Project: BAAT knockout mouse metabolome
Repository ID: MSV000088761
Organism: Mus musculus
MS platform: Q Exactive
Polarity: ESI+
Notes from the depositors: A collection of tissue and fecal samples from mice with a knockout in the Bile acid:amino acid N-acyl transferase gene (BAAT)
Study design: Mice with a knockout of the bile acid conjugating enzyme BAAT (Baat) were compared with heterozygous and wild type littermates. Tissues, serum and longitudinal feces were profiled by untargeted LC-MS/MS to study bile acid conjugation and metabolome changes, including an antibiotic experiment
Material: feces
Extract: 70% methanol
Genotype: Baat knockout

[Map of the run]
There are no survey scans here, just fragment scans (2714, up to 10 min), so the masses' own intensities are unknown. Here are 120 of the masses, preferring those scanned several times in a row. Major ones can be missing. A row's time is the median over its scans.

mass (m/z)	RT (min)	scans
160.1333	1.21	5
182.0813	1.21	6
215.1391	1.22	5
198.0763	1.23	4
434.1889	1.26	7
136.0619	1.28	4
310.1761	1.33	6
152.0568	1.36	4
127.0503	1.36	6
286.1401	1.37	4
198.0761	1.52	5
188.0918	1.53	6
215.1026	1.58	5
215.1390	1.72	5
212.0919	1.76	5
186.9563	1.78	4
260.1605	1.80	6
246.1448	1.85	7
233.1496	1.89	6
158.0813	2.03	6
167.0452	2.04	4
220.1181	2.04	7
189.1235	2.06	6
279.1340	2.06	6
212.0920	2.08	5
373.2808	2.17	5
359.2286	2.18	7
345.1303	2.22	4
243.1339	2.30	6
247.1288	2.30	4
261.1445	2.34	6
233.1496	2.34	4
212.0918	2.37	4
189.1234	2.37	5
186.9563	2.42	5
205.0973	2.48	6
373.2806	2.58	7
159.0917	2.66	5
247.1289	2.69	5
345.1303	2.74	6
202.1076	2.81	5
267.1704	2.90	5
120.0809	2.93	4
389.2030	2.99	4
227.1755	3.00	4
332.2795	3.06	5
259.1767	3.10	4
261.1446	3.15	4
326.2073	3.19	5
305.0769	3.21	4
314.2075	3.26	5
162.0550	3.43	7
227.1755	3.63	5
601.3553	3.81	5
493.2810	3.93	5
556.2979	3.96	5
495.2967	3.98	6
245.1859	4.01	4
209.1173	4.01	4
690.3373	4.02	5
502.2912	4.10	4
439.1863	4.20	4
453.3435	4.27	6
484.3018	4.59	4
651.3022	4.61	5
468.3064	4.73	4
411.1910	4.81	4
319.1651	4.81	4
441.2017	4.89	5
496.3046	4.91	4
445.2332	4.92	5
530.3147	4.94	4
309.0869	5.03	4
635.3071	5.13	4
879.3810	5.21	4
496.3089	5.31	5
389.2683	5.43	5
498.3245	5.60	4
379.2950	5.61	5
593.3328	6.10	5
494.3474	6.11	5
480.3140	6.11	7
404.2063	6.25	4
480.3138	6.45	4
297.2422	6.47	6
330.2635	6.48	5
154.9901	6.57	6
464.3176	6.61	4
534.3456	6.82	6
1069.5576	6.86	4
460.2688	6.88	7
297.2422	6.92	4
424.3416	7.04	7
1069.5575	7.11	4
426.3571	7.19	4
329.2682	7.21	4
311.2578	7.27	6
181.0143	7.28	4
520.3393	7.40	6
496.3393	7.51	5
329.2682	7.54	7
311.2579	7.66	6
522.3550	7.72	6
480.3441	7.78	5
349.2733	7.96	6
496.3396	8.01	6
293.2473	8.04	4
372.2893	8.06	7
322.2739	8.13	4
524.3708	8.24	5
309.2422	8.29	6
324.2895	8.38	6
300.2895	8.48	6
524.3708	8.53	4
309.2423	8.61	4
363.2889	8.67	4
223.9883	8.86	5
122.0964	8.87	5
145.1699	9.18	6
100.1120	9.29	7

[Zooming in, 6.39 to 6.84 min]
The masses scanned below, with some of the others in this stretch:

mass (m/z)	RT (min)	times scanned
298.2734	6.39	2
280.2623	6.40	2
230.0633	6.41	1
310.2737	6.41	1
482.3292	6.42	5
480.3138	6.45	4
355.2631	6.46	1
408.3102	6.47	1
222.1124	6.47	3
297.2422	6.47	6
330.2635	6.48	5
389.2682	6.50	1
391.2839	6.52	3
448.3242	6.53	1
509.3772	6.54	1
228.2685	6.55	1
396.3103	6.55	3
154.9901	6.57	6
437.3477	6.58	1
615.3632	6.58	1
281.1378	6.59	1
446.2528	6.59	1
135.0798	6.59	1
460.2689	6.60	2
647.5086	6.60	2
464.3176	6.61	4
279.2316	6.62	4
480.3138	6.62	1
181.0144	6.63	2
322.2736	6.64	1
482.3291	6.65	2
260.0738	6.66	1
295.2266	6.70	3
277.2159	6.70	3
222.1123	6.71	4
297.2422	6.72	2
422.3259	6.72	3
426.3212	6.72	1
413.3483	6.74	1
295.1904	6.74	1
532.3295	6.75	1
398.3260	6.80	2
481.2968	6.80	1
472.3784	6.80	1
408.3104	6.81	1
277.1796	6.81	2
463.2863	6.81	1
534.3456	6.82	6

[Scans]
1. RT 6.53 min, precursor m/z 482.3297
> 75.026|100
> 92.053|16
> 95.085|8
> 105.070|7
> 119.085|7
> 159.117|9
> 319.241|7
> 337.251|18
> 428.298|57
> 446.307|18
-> Likely formula C27H47NO4S ([M+H]+, ion C27H48NO4S+). Estimated probability 0.98.
Candidates for C27H47NO4S [M+H]+, with the chance of each:
  CSCCNC(=O)CCC(C)C1CCC2C3C(O)CC4CC(O)CCC4(C)C3CC(O)C12C, p=45%
  CSCCNC(=O)CCC(C)C1CCC2C3C(O)C(O)C4CC(O)CCC4(C)C3CCC12C, p=14%
  CSCCNC(=O)CCC(C)C1C(O)CC2C3C(O)CC4CC(O)CCC4(C)C3CCC21C (in silico), p=3%
  other, p=38%
Fragment ions:
  428.298 C27H42NOS+ loss of 3 H2O
  337.251 C24H33O+
  319.241 C24H31+
  159.117 C12H15+
  119.085 C9H11+
  105.070 C8H9+
  95.085 C7H11+
  92.053 C3H10NS+
  75.026 C3H7S+

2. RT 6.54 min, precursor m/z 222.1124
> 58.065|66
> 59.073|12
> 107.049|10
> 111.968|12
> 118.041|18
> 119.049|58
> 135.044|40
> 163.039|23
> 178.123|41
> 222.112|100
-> The ion is C12H16NO3+. Estimated probability 1.00.
Fragment ions:
  222.112 C12H16NO3+ (precursor)
  178.123 C11H16NO+ loss of CO2
  163.039 C9H7O3+ loss of C3H9N
  135.044 C8H7O2+ loss of C4H9NO
  119.049 C8H7O+
  118.041 C8H6O+•
  107.049 C7H7O+
  58.065 C3H8N+

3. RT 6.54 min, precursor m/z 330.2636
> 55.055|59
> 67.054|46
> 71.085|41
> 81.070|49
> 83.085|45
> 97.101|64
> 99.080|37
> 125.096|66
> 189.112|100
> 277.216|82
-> The ion is C18H36NO4+. Estimated probability 1.00.
Fragment ions:
  277.216 C18H29O2+ loss of 2 H2O + NH3
  189.112 C9H17O4+
  125.096 C8H13O+
  99.080 C6H11O+
  97.101 C7H13+
  83.085 C6H11+
  81.070 C6H9+
  71.085 C5H11+
  67.054 C5H7+
  55.055 C4H7+

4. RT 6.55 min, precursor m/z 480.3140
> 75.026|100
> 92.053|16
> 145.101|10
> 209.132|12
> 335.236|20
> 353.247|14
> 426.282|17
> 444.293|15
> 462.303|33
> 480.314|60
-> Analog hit: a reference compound | CSCCNC1CCC2(C)C(C1)CC(O)C1C2CC(O)C2(C)C(C(C)CCC(=O)O)CCC12 | [M+H]+ | delta -2.0157 | -H2. Formula C27H45NO4S, [M+H]+. Probably two fewer hydrogens (one more ring or double bond); the site is not known. The scaffold is a hypothesis.
Fragment ions:
  480.314 C27H46NO4S+ (precursor)
  462.303 C27H44NO3S+ loss of H2O
  444.293 C27H42NO2S+ loss of 2 H2O
  353.247 C24H33O2+
  335.236 C24H31O+
  209.132 C16H17+
  145.101 C11H13+
  92.053 C3H10NS+
  75.026 C3H7S+

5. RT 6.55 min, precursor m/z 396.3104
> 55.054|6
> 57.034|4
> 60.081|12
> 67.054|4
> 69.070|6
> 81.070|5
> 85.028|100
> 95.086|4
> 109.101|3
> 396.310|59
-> The ion is C23H42NO4+. Estimated probability 1.00. Class: Fatty Acyls.
Fragment ions:
  396.310 C23H42NO4+ (precursor)
  85.028 C4H5O2+
  81.070 C6H9+
  69.070 C5H9+
  60.081 C3H10N+
  55.054 C4H7+

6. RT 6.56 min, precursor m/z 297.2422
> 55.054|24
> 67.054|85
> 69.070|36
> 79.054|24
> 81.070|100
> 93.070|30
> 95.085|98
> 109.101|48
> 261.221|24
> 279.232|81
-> The ion is C18H33O3+. Estimated probability 1.00.
Fragment ions:
  279.232 C18H31O2+ loss of H2O
  261.221 C18H29O+ loss of 2 H2O
  109.101 C8H13+
  95.085 C7H11+
  93.070 C7H9+
  81.070 C6H9+
  79.054 C6H7+
  69.070 C5H9+
  67.054 C5H7+
  55.054 C4H7+

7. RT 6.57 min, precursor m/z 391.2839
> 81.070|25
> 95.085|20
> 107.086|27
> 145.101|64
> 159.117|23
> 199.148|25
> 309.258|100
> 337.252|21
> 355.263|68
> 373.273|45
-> [M+H]+, C24H38O4, C1CC2C(CC(=O)C3(C)C(C(C)CCC(=O)O)CCC23)C2(C)CCC(O)CC12, 12-Ketolithocholic acid [level 2].
Fragment ions:
  373.273 C24H37O3+ loss of H2O
  355.263 C24H35O2+ loss of 2 H2O
  337.252 C24H33O+ loss of 3 H2O
  309.258 C23H33+
  199.148 C15H19+
  159.117 C12H15+
  145.101 C11H13+
  107.086 C8H11+
  95.085 C7H11+
  81.070 C6H9+

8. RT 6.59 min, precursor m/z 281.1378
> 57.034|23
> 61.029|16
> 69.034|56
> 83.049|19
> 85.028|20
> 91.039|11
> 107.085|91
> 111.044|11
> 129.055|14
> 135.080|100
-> The ion is C15H21O5+. Estimated probability 1.00.
Candidates for C15H22O6 [M+H-H2O]+, with the chance of each:
  Cc1ccc(C2OC(CO)C(O)C(C(O)CO)O2)cc1C, p=27%
  Cc1ccc(C2OCC(O)C(C(O)C(O)CO)O2)cc1C, p=9%
  Cc1ccc(C2OCC(O)C(C(O)C(O)CO)O2)c(C)c1, p=7%
  other, p=57%
Fragment ions:
  135.080 C9H11O+
  129.055 C6H9O3+
  111.044 C6H7O2+
  107.085 C8H11+
  91.039 C3H7O3+
  85.028 C4H5O2+
  83.049 C5H7O+
  69.034 C4H5O+
  61.029 C2H5O2+
  57.034 C3H5O+

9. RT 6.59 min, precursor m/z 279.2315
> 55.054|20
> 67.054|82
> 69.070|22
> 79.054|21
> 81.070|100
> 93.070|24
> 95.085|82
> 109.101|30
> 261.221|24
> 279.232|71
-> The ion is C18H31O2+. Estimated probability 1.00.
Fragment ions:
  279.232 C18H31O2+ (precursor)
  261.221 C18H29O+ loss of H2O
  109.101 C8H13+
  95.085 C7H11+
  93.070 C7H9+
  81.070 C6H9+
  79.054 C6H7+
  69.070 C5H9+
  67.054 C5H7+
  55.054 C4H7+

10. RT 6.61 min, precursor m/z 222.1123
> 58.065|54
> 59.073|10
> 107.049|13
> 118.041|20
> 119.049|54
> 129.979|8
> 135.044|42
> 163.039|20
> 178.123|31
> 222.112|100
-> The ion is C12H16NO3+. Estimated probability 1.00.
Fragment ions:
  222.112 C12H16NO3+ (precursor)
  178.123 C11H16NO+ loss of CO2
  163.039 C9H7O3+ loss of C3H9N
  135.044 C8H7O2+ loss of C4H9NO
  119.049 C8H7O+
  118.041 C8H6O+•
  107.049 C7H7O+
  58.065 C3H8N+

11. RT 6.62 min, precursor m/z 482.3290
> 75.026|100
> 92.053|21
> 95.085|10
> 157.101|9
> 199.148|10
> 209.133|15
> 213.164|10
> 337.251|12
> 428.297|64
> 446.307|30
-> Likely formula C27H47NO4S ([M+H]+, ion C27H48NO4S+). Estimated probability 0.98. Class: Steroids and steroid derivatives.
Candidates for C27H47NO4S [M+H]+, with the chance of each:
  CSCCNC(=O)CCC(C)C1CCC2C3C(O)CC4CC(O)CCC4(C)C3CC(O)C12C, p=45%
  CSCCNC(=O)CCC(C)C1CCC2C3C(O)C(O)C4CC(O)CCC4(C)C3CCC12C, p=14%
  CSCCNC(=O)CCC(C)C1C(O)CC2C3C(O)CC4CC(O)CCC4(C)C3CCC21C (in silico), p=3%
  other, p=38%
Fragment ions:
  428.297 C27H42NOS+ loss of 3 H2O
  337.251 C24H33O+
  213.164 C16H21+
  209.133 C16H17+
  199.148 C15H19+
  157.101 C12H13+
  95.085 C7H11+
  92.053 C3H10NS+
  75.026 C3H7S+

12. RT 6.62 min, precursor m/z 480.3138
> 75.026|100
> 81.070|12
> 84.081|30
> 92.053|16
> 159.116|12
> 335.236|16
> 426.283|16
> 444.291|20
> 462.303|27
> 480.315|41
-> The ion is C27H46NO4S+. Estimated probability 0.96. Class: Steroids and steroid derivatives.
Fragment ions:
  480.315 C27H46NO4S+ (precursor)
  462.303 C27H44NO3S+ loss of H2O
  444.291 C27H42NO2S+ loss of 2 H2O
  426.283 C27H40NOS+ loss of 3 H2O
  335.236 C24H31O+
  159.116 C12H15+
  92.053 C3H10NS+
  84.081 C5H10N+
  81.070 C6H9+
  75.026 C3H7S+

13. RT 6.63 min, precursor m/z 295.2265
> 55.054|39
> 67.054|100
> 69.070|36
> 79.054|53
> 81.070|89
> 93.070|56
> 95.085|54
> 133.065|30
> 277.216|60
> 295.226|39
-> The ion is C18H31O3+. Estimated probability 1.00.
Fragment ions:
  295.226 C18H31O3+ (precursor)
  277.216 C18H29O2+ loss of H2O
  133.065 C9H9O+
  95.085 C7H11+
  93.070 C7H9+
  81.070 C6H9+
  79.054 C6H7+
  69.070 C5H9+
  67.054 C5H7+
  55.054 C4H7+

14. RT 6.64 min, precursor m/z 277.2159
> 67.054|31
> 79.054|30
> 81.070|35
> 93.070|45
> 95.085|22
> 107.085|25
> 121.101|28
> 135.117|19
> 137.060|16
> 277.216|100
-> The ion is C18H29O2+. Estimated probability 1.00.
Fragment ions:
  277.216 C18H29O2+ (precursor)
  137.060 C8H9O2+
  135.117 C10H15+
  121.101 C9H13+
  107.085 C8H11+
  95.085 C7H11+
  93.070 C7H9+
  81.070 C6H9+
  79.054 C6H7+
  67.054 C5H7+

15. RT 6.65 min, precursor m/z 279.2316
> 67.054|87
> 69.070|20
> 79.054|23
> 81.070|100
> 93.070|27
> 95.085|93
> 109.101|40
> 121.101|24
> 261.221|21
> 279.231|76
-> The ion is C18H31O2+. Estimated probability 1.00.
Fragment ions:
  279.231 C18H31O2+ (precursor)
  261.221 C18H29O+ loss of H2O
  121.101 C9H13+
  109.101 C8H13+
  95.085 C7H11+
  93.070 C7H9+
  81.070 C6H9+
  79.054 C6H7+
  69.070 C5H9+
  67.054 C5H7+

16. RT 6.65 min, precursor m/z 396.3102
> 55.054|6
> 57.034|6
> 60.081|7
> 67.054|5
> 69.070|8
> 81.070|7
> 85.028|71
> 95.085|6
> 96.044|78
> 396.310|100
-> The ion is C23H42NO4+. Estimated probability 0.99.
Fragment ions:
  396.310 C23H42NO4+ (precursor)
  96.044 C5H6NO+
  95.085 C7H11+
  85.028 C4H5O2+
  81.070 C6H9+
  69.070 C5H9+
  67.054 C5H7+
  60.081 C3H10N+
  57.034 C3H5O+
  55.054 C4H7+

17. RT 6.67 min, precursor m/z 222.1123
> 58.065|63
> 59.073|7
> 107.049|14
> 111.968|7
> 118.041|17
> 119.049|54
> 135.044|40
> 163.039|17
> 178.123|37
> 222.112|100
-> The ion is C12H16NO3+. Estimated probability 1.00.
Fragment ions:
  222.112 C12H16NO3+ (precursor)
  178.123 C11H16NO+ loss of CO2
  163.039 C9H7O3+ loss of C3H9N
  135.044 C8H7O2+ loss of C4H9NO
  119.049 C8H7O+
  118.041 C8H6O+•
  107.049 C7H7O+
  58.065 C3H8N+

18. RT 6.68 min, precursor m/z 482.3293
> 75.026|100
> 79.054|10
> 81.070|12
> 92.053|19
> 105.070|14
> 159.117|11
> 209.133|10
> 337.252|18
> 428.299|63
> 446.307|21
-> Likely formula C27H47NO4S ([M+H]+, ion C27H48NO4S+). Estimated probability 0.97.
Candidates for C27H47NO4S [M+H]+, with the chance of each:
  CSCCNC(=O)CCC(C)C1CCC2C3C(O)CC4CC(O)CCC4(C)C3CC(O)C12C, p=45%
  CSCCNC(=O)CCC(C)C1CCC2C3C(O)C(O)C4CC(O)CCC4(C)C3CCC12C, p=14%
  CSCCNC(=O)CCC(C)C1C(O)CC2C3C(O)CC4CC(O)CCC4(C)C3CCC21C (in silico), p=3%
  other, p=38%
Fragment ions:
  428.299 C27H42NOS+ loss of 3 H2O
  337.252 C24H33O+
  209.133 C16H17+
  159.117 C12H15+
  105.070 C8H9+
  92.053 C3H10NS+
  81.070 C6H9+
  79.054 C6H7+
  75.026 C3H7S+

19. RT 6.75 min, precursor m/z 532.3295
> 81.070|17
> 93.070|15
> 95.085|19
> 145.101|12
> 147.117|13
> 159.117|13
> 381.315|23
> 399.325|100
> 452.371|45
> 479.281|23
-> Tentative composition C27H50NO7S+.

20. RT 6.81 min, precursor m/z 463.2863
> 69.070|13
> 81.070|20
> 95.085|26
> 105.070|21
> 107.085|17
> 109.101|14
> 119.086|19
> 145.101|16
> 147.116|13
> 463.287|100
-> By mass alone: 147.116 C11H15+, 145.101 C11H13+, 119.086 C9H11+, 109.101 C8H13+, 107.085 C8H11+, 105.070 C8H9+, 95.085 C7H11+, 81.070 C6H9+, 69.070 C5H9+. Tentative formulas, best first: C27H43O4S+ 0.26. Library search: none.

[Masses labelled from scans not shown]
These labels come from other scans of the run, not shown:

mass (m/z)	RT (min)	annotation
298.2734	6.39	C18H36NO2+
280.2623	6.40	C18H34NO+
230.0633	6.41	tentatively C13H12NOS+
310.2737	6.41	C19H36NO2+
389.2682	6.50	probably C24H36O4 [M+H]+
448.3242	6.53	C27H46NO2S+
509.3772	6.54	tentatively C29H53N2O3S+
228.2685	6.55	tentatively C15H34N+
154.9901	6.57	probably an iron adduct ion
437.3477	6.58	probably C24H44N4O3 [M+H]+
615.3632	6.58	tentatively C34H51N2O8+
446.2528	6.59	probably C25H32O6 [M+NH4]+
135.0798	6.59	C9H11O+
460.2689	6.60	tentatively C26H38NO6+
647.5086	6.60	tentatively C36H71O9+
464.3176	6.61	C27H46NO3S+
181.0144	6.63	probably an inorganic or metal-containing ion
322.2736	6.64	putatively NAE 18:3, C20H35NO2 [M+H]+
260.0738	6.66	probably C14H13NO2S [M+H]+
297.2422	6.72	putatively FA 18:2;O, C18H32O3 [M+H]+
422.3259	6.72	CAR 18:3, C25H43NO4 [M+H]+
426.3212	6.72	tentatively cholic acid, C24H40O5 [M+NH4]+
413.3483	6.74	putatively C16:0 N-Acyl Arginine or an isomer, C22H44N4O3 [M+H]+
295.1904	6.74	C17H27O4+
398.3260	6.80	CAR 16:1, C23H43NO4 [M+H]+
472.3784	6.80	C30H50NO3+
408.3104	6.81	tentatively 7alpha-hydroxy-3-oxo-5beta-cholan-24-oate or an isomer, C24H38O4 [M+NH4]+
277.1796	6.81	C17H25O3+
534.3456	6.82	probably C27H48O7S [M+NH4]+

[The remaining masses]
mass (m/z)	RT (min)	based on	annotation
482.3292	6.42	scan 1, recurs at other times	probably C27H47NO4S [M+H]+ (perhaps background, or a peak's tail)
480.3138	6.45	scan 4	probably C27H45NO4S [M+H]+
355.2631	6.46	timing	probably [M+H-2H2O]+ of the molecule that gives 391.2839 (putatively 12-Ketolithocholic acid)
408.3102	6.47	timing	probably [M+NH4]+ of the molecule that gives 391.2839 (putatively 12-Ketolithocholic acid)
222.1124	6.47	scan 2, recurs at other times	C12H16NO3+ (perhaps background, or a peak's tail)
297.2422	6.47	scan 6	C18H33O3+
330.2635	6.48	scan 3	C18H36NO4+
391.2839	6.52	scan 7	putatively 12-Ketolithocholic acid, C24H38O4 [M+H]+
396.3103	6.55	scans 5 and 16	C23H42NO4+
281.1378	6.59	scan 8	C15H21O5+
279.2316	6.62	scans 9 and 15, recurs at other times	C18H31O2+ (perhaps background, or a peak's tail)
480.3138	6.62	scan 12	C27H46NO4S+
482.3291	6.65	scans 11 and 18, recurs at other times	probably C27H47NO4S [M+H]+ (perhaps background, or a peak's tail)
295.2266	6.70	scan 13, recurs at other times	C18H31O3+ (perhaps background, or a peak's tail)
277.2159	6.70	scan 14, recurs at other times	C18H29O2+ (perhaps background, or a peak's tail)
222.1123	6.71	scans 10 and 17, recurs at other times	C12H16NO3+ (perhaps background, or a peak's tail)
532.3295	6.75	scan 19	tentatively C27H50NO7S+
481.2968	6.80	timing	probably [M+H-2H2O]+ of the molecule that gives 534.3456 (C27H48O7S)
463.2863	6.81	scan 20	unlabelled

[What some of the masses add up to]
- At 6.52 min, 3 masses probably come from one molecule, putatively 12-Ketolithocholic acid (C24H38O4): 391.2839 [M+H]+, 408.3102 [M+NH4]+ and 355.2631 [M+H-2H2O]+.
- At 6.82 min, 2 masses probably come from one molecule, C27H48O7S: 534.3456 [M+NH4]+ and 481.2968 [M+H-2H2O]+.